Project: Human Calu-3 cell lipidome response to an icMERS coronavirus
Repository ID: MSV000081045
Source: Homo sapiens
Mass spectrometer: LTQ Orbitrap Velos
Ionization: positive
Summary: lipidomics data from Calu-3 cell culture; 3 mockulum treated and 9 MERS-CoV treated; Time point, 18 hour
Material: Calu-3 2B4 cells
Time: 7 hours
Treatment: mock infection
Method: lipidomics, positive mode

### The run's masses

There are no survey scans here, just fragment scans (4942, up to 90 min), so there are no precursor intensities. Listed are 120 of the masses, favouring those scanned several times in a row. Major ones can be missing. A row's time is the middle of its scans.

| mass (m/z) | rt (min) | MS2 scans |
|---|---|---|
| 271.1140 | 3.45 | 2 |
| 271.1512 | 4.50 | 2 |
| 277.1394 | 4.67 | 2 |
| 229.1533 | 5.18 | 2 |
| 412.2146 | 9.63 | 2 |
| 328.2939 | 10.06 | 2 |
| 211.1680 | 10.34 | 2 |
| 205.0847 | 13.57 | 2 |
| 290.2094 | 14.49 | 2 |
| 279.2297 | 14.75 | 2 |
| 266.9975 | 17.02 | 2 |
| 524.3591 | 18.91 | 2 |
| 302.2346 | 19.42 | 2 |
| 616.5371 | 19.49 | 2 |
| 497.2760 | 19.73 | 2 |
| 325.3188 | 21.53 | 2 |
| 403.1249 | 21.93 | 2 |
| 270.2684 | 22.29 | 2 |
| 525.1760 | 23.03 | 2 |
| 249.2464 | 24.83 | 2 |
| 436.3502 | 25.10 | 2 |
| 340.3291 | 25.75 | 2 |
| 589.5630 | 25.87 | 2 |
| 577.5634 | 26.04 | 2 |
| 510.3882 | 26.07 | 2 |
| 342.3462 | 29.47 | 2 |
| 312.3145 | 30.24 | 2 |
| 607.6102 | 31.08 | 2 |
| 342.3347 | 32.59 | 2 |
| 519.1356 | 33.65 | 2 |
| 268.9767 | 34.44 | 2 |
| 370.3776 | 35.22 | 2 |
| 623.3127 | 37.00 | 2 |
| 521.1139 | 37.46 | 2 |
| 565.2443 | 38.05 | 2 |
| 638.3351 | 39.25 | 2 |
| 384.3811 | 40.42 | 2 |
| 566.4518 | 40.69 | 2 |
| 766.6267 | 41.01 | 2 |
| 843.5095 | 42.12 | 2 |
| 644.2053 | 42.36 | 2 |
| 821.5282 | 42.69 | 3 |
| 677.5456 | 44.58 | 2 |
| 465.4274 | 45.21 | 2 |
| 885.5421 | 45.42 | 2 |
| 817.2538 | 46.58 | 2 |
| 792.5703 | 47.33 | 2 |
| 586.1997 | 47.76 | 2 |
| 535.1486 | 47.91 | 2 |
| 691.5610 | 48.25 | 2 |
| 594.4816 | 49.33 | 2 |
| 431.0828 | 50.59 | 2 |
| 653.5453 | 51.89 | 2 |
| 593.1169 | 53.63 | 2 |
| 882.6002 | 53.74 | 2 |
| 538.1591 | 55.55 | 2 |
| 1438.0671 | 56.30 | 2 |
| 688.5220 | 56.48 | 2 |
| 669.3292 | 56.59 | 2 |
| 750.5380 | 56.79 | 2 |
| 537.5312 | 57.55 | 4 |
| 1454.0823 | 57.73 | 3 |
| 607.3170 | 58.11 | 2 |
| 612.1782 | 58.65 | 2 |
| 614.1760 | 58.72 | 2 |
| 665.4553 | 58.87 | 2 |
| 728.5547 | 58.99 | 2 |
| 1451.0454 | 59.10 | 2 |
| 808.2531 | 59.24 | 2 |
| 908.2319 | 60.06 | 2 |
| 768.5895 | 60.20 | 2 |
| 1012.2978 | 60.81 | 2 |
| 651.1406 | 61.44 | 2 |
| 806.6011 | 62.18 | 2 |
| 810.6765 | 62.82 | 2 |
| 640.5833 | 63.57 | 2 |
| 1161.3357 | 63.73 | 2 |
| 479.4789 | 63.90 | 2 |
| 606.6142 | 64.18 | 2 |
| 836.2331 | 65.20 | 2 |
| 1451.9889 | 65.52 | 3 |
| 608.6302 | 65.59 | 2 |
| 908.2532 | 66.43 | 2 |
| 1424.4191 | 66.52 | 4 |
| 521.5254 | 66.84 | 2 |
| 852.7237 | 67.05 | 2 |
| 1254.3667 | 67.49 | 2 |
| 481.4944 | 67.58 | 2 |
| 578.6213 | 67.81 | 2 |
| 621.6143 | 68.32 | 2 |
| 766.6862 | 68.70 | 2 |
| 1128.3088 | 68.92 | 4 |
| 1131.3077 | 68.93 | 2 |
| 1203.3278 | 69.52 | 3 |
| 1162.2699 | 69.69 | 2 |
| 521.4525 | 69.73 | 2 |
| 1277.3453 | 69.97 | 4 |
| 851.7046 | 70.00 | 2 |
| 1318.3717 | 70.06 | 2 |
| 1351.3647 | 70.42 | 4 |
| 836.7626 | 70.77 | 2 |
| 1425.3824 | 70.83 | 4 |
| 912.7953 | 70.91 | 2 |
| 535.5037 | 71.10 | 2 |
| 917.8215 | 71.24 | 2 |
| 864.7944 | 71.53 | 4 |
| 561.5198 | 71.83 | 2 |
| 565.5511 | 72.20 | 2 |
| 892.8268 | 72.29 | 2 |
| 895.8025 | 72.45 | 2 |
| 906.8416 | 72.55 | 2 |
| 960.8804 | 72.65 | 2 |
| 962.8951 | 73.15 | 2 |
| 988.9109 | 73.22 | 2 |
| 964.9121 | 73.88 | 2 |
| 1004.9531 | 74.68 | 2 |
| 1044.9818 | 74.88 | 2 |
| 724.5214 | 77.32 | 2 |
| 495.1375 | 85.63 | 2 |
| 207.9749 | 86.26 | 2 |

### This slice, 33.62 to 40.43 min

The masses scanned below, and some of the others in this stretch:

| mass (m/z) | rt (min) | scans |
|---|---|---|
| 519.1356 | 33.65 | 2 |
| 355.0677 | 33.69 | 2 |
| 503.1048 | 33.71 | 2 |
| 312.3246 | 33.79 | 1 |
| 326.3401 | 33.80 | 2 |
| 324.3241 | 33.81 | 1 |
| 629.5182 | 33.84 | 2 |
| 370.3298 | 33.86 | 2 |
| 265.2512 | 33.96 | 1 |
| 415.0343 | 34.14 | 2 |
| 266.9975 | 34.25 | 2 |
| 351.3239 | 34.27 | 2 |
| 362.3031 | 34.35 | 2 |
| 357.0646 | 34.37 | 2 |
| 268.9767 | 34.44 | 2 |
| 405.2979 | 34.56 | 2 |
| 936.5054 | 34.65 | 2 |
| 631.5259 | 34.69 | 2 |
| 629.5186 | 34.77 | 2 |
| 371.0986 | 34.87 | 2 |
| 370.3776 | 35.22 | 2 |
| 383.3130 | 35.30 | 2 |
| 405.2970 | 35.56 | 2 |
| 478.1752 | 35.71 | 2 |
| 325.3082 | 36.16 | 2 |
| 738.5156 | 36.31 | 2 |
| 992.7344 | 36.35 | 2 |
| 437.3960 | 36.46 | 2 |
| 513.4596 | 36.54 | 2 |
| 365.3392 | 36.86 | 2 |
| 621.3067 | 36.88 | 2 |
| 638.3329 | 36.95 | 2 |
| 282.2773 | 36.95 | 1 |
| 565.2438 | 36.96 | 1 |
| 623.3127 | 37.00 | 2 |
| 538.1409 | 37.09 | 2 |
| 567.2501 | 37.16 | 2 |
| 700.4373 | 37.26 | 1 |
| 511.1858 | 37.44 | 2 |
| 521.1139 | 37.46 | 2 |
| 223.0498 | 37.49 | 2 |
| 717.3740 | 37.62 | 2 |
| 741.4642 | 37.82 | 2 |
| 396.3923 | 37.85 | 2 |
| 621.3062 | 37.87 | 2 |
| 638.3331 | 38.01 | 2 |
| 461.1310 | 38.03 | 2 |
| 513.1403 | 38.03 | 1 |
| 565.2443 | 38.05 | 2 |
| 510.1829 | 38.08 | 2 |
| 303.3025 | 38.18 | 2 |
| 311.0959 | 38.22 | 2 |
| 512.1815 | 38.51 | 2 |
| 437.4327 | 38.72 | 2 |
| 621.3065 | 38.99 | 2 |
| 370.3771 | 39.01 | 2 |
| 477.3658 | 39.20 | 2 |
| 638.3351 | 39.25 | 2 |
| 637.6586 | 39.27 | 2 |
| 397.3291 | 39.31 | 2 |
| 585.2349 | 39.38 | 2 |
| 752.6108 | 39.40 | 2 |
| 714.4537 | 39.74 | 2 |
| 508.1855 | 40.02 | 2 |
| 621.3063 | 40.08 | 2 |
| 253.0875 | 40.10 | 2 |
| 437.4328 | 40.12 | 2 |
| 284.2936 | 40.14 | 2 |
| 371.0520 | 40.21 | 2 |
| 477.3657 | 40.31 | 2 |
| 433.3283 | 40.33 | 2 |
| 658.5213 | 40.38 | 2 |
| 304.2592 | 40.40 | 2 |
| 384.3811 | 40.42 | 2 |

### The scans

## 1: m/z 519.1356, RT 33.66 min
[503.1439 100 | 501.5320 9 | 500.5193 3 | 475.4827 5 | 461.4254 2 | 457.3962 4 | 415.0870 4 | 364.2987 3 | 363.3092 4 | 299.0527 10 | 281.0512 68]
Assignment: Reads as siloxane background ion.

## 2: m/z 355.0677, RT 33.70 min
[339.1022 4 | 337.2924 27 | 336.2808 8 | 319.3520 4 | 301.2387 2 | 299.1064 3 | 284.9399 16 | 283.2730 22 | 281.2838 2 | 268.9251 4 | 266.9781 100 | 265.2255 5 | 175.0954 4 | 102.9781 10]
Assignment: Reads as siloxane background ion. This scan alone may not settle the call.

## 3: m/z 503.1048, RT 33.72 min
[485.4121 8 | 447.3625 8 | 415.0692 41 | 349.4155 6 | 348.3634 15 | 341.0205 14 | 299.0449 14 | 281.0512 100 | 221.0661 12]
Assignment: Reads as siloxane background ion. This scan alone may not settle the call.

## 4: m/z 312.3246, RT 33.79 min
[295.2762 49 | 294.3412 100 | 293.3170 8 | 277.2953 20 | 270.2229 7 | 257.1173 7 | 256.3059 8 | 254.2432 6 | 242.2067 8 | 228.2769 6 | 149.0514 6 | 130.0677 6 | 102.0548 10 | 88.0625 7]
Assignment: Tentative composition C20H42NO+. This scan alone may not settle the call.

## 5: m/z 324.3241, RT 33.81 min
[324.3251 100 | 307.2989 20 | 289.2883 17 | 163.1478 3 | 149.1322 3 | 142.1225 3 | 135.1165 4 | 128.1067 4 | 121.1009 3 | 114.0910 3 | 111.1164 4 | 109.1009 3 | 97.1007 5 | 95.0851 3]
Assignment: Ion C21H42NO+, likely [M+H]+ of C21H41NO; structure open. Class: Fatty Acyls.
Peaks:
m/z 95.0851 C7H11+
m/z 97.1007 C7H13+
m/z 109.1009 C8H13+
m/z 111.1164 C8H15+
m/z 114.0910 C6H12NO+
m/z 121.1009 C9H13+
m/z 128.1067 C7H14NO+
m/z 135.1165 C10H15+
m/z 142.1225 C8H16NO+
m/z 149.1322 C11H17+
m/z 163.1478 C12H19+
m/z 289.2883 C21H37+
m/z 307.2989 C21H39O+
m/z 324.3251 C21H42NO+ precursor

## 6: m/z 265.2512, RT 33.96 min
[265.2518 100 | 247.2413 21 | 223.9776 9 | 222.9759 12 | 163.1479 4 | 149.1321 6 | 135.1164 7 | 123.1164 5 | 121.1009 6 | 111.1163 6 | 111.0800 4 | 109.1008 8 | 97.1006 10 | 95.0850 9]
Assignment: Composition C18H33O+; not identified further. Class: Fatty Acyls.
Peaks:
m/z 95.0850 C7H11+
m/z 97.1006 C7H13+
m/z 109.1008 C8H13+
m/z 111.0800 C7H11O+
m/z 111.1163 C8H15+
m/z 121.1009 C9H13+
m/z 123.1164 C9H15+
m/z 135.1164 C10H15+
m/z 149.1321 C11H17+
m/z 163.1479 C12H19+
m/z 247.2413 C18H31+
m/z 265.2518 C18H33O+ precursor

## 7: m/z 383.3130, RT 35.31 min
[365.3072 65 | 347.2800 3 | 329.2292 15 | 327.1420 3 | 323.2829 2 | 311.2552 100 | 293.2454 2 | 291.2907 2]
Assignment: Composition C23H43O4+; not identified further. This scan alone may not settle the call.

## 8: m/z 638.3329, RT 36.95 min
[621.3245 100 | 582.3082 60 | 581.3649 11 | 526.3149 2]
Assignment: Tentative composition C33H54NO7P2+. Another ion of the same compound would help confirm this. Much of the strong signal is not assigned to this ion.

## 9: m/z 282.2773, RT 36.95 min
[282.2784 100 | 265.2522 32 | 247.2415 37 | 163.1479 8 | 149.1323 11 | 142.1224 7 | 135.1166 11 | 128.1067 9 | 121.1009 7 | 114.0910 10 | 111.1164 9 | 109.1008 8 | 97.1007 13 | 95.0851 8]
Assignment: A weak lead: FA 18:1 amide, C18H35NO, [M+H]+.
Peaks:
m/z 95.0851 C7H11+
m/z 97.1007 C7H13+
m/z 109.1008 C8H13+
m/z 111.1164 C8H15+
m/z 114.0910 C6H12NO+
m/z 121.1009 C9H13+
m/z 128.1067 C7H14NO+
m/z 135.1166 C10H15+
m/z 142.1224 C8H16NO+
m/z 149.1323 C11H17+
m/z 247.2415 C18H31+
m/z 265.2522 C18H33O+
m/z 282.2784 C18H36NO+ precursor

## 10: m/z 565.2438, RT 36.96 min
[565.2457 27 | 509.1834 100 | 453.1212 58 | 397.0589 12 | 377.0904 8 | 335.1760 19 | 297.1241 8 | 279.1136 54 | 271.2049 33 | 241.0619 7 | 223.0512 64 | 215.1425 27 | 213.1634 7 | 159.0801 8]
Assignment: Tentative composition C29H43O7P2+.
Peaks:
m/z 159.0801 C11H11O+
m/z 213.1634 C16H21+
m/z 215.1425 C15H19O+
m/z 223.0512 C11H12O3P+
m/z 241.0619 C11H14O4P+
m/z 271.2049 C19H27O+
m/z 279.1136 C15H20O3P+
m/z 297.1241 C15H22O4P+
m/z 335.1760 C19H28O3P+
m/z 377.0904 C15H23O7P2+
m/z 397.0589 C17H19O7P2+
m/z 453.1212 C21H27O7P2+
m/z 509.1834 C25H35O7P2+
m/z 565.2457 C29H43O7P2+ precursor

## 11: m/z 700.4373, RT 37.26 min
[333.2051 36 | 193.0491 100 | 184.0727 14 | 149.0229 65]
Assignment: Tentative formulas, best first: C40H62NO9+ 0.70. The first would be C40H61NO9 as [M+H]+. Assuming C40H62NO9+: assigned product ions: 333.2051 C20H29O4+, 193.0491 C10H9O4+, 149.0229 C8H5O3+. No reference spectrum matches.

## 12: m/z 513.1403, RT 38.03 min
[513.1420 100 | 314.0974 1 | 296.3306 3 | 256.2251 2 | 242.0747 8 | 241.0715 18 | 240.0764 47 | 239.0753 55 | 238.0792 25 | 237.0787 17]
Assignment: Tentative formulas, best first: C24H25N4O7S+ 0.10. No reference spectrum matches.

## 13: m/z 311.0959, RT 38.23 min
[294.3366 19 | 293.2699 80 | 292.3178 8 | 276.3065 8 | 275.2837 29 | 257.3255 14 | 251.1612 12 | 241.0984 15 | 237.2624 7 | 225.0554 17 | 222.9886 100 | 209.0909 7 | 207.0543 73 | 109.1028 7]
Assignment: Reads as siloxane background ion. This scan alone may not settle the call.

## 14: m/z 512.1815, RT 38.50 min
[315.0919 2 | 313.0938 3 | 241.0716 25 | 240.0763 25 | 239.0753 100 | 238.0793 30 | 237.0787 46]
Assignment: No formula scored well. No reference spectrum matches.

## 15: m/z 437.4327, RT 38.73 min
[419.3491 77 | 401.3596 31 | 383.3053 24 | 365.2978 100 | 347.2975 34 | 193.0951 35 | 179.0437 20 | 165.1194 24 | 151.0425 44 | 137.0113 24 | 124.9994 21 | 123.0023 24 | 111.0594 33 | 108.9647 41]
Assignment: Composition C29H57O2+; not identified further. This scan alone may not settle the call. Much of the strong signal is not assigned to this ion.

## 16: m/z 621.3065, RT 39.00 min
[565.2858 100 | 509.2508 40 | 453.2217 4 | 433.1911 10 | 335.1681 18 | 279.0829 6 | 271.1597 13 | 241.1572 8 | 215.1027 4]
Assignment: Composition C33H51O7P2+; not identified further. This scan alone may not settle the call.

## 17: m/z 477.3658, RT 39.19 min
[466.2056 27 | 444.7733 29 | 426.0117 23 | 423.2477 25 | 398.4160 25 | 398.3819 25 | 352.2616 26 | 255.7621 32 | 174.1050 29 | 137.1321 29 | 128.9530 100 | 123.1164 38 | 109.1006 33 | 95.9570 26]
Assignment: Tentative composition C28H49N2O4+. This scan alone may not settle the call.

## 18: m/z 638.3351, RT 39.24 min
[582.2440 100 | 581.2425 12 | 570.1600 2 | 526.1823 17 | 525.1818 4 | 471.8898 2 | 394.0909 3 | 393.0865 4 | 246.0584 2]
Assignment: Tentative composition C33H54NO7P2+. Another ion of the same compound would help confirm this. Much of the strong signal is not assigned to this ion.

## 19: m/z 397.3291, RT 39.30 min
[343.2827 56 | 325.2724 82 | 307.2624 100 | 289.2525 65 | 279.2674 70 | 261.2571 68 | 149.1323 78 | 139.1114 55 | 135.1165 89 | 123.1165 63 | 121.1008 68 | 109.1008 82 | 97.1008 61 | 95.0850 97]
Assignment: Tentative composition C24H45O4+.
Peaks:
m/z 95.0850 C7H11+
m/z 97.1008 C7H13+
m/z 109.1008 C8H13+
m/z 121.1008 C9H13+
m/z 123.1165 C9H15+
m/z 135.1165 C10H15+
m/z 139.1114 C9H15O+
m/z 149.1323 C11H17+
m/z 261.2571 C19H33+
m/z 279.2674 C19H35O+
m/z 307.2624 C20H35O2+
m/z 325.2724 C20H37O3+
m/z 343.2827 C20H39O4+

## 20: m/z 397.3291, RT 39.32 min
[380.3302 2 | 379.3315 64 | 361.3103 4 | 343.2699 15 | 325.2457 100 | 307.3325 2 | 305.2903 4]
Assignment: Tentative composition C24H45O4+. This scan alone may not settle the call. Much of the strong signal is not assigned to this ion.

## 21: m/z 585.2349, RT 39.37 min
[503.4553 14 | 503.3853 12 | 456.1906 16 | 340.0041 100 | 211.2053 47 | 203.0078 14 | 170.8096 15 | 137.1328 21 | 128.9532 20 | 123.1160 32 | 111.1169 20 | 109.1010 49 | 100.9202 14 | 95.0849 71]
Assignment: By mass alone: 137.1328 C10H17+, 123.1160 C9H15+, 111.1169 C8H15+, 109.1010 C8H13+, 95.0849 C7H11+. No formula scored well. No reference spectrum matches.

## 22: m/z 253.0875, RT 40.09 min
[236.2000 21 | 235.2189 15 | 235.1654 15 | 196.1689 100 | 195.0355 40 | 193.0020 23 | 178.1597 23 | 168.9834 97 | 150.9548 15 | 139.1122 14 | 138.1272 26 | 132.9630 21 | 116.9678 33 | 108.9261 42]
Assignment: No formula scored well. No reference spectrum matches.

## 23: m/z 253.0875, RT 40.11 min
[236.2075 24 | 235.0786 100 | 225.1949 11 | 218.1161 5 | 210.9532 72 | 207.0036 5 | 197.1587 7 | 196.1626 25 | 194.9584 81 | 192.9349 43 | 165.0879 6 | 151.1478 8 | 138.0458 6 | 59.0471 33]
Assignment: Precursor loses H2O to 235.0786. No formula scored well. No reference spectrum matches.

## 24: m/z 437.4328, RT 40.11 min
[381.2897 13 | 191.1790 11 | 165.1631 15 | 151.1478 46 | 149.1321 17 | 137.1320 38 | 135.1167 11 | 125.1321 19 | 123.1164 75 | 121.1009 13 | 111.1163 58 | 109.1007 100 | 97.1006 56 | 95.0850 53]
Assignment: Ion C29H57O2+, likely [M+H]+ of C29H56O2; structure open.
Peaks:
m/z 95.0850 C7H11+
m/z 97.1006 C7H13+
m/z 109.1007 C8H13+
m/z 111.1163 C8H15+
m/z 121.1009 C9H13+
m/z 123.1164 C9H15+
m/z 125.1321 C9H17+
m/z 135.1167 C10H15+
m/z 137.1320 C10H17+
m/z 149.1321 C11H17+
m/z 151.1478 C11H19+
m/z 165.1631 C12H21+
m/z 191.1790 C14H23+

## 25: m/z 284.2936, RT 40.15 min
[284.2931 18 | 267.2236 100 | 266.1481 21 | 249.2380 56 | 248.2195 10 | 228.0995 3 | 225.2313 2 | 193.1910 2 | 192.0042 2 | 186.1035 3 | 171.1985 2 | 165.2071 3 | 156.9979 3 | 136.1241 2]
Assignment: Tentative composition C18H38NO+. This scan alone may not settle the call. Much of the strong signal is not assigned to this ion.

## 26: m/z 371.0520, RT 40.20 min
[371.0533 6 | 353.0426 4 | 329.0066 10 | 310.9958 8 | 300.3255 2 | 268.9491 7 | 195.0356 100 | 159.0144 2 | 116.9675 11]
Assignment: Reads as metal adduct ion.

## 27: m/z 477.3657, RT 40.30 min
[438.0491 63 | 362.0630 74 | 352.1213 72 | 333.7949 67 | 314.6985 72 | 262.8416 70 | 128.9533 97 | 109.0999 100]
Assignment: Tentative composition C28H49N2O4+. This scan alone may not settle the call.

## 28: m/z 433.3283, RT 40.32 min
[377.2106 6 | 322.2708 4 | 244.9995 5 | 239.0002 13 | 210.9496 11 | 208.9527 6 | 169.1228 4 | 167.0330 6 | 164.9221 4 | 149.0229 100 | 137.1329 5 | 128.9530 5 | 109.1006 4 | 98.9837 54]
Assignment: Tentative composition C27H45O4+.
Candidates for C27H44O4 [M+H]+, with the chance of each:
2-O-decyl 1-O-nonyl benzene-1,2-dicarboxylate, CCCCCCCCCCOC(=O)c1ccccc1C(=O)OCCCCCCCCC (0.16)
not listed (0.84)
Peaks:
m/z 109.1006 C8H13+
m/z 137.1329 C10H17+
m/z 149.0229 C8H5O3+
m/z 167.0330 C8H7O4+

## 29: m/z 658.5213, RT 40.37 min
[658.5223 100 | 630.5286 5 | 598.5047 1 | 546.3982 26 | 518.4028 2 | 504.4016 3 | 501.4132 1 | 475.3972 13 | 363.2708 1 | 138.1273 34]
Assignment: Precursor loses CO to 630.5286. Tentative formulas, best first: C37H72NO8+ 0.83. The first would be C37H71NO8 as [M+H]+. Assuming C37H72NO8+: peaks explained: 630.5286 C36H72NO7+, 546.3982 C29H56NO8+, 518.4028 C28H56NO7+, 501.4132 C29H57O6+, 475.3972 C27H55O6+, 138.1273 C9H16N+. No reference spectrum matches.

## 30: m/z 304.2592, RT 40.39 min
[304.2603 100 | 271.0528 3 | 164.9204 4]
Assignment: Composition C18H35NNaO+; not identified further. Another ion of the same compound would help confirm this.

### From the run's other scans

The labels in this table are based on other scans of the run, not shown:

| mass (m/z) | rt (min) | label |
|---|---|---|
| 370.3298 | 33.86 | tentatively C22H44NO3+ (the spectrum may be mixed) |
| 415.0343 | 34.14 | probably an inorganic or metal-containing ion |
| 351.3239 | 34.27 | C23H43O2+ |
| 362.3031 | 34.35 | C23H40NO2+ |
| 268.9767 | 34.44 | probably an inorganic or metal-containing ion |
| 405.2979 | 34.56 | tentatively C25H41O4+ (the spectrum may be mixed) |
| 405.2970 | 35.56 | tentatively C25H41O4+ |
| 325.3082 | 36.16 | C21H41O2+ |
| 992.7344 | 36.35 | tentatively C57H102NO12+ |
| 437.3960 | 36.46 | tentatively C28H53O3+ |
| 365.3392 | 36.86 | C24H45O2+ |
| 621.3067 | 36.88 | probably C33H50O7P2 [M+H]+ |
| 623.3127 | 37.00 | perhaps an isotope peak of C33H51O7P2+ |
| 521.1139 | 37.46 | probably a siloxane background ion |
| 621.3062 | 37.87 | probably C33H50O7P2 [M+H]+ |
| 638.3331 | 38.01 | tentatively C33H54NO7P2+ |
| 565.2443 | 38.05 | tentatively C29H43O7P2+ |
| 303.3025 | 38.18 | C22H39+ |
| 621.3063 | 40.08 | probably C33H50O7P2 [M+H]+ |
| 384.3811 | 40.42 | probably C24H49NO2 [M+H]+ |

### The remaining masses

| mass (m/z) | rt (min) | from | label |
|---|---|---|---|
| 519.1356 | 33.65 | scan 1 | probably a siloxane background ion |
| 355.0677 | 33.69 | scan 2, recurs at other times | probably a siloxane background ion (perhaps background, or a peak's tail) |
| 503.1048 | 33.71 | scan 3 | probably a siloxane background ion |
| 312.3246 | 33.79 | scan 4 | tentatively C20H42NO+ |
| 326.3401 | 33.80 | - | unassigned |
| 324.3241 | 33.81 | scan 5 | probably C21H41NO [M+H]+ |
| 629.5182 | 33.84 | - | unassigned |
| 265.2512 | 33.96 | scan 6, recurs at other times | C18H33O+ (perhaps background, or a peak's tail) |
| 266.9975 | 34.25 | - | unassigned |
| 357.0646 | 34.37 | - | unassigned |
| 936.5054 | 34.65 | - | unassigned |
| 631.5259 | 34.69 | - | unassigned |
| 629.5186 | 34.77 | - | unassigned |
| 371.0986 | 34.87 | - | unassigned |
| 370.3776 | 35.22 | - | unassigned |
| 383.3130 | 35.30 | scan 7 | probably C23H43O4+ |
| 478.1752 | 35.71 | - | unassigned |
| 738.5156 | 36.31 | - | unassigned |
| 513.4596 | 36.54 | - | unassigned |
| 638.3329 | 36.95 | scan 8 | tentatively C33H54NO7P2+ (the spectrum may be mixed) |
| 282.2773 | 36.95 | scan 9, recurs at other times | tentatively FA 18:1 amide, C18H35NO [M+H]+, usually a lab contaminant (perhaps background, or a peak's tail) |
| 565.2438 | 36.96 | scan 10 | tentatively C29H43O7P2+ |
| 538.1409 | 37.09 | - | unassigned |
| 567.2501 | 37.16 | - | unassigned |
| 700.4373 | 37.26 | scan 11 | unassigned |
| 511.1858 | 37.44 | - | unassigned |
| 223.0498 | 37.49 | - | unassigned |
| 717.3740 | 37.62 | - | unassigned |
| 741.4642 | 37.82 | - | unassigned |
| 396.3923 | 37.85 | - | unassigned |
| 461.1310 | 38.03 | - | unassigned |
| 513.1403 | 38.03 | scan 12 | unassigned |
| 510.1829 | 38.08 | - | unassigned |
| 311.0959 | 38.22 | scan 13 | probably a siloxane background ion |
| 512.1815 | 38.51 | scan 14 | unassigned |
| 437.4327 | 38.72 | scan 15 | probably C29H57O2+ (the spectrum may be mixed) |
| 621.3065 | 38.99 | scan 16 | probably C33H51O7P2+ |
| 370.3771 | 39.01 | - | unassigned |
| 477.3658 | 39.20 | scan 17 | tentatively C28H49N2O4+ |
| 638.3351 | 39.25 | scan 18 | tentatively C33H54NO7P2+ (the spectrum may be mixed) |
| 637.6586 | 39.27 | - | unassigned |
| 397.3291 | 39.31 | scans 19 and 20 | tentatively C24H45O4+ |
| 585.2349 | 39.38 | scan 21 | unassigned |
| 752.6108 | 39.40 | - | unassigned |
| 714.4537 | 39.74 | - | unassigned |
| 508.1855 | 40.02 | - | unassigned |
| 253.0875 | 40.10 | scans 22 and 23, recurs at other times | unassigned (perhaps background, or a peak's tail) |
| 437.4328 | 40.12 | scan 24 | probably C29H56O2 [M+H]+ |
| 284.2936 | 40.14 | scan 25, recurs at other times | tentatively C18H38NO+ (the spectrum may be mixed) (perhaps background, or a peak's tail) |
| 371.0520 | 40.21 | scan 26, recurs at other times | probably a metal adduct ion (perhaps background, or a peak's tail) |
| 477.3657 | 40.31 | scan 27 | tentatively C28H49N2O4+ |
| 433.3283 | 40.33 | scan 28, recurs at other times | tentatively C27H45O4+ (perhaps background, or a peak's tail) |
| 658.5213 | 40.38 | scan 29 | unassigned |
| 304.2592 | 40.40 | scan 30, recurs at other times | probably C18H35NNaO+ (perhaps background, or a peak's tail) |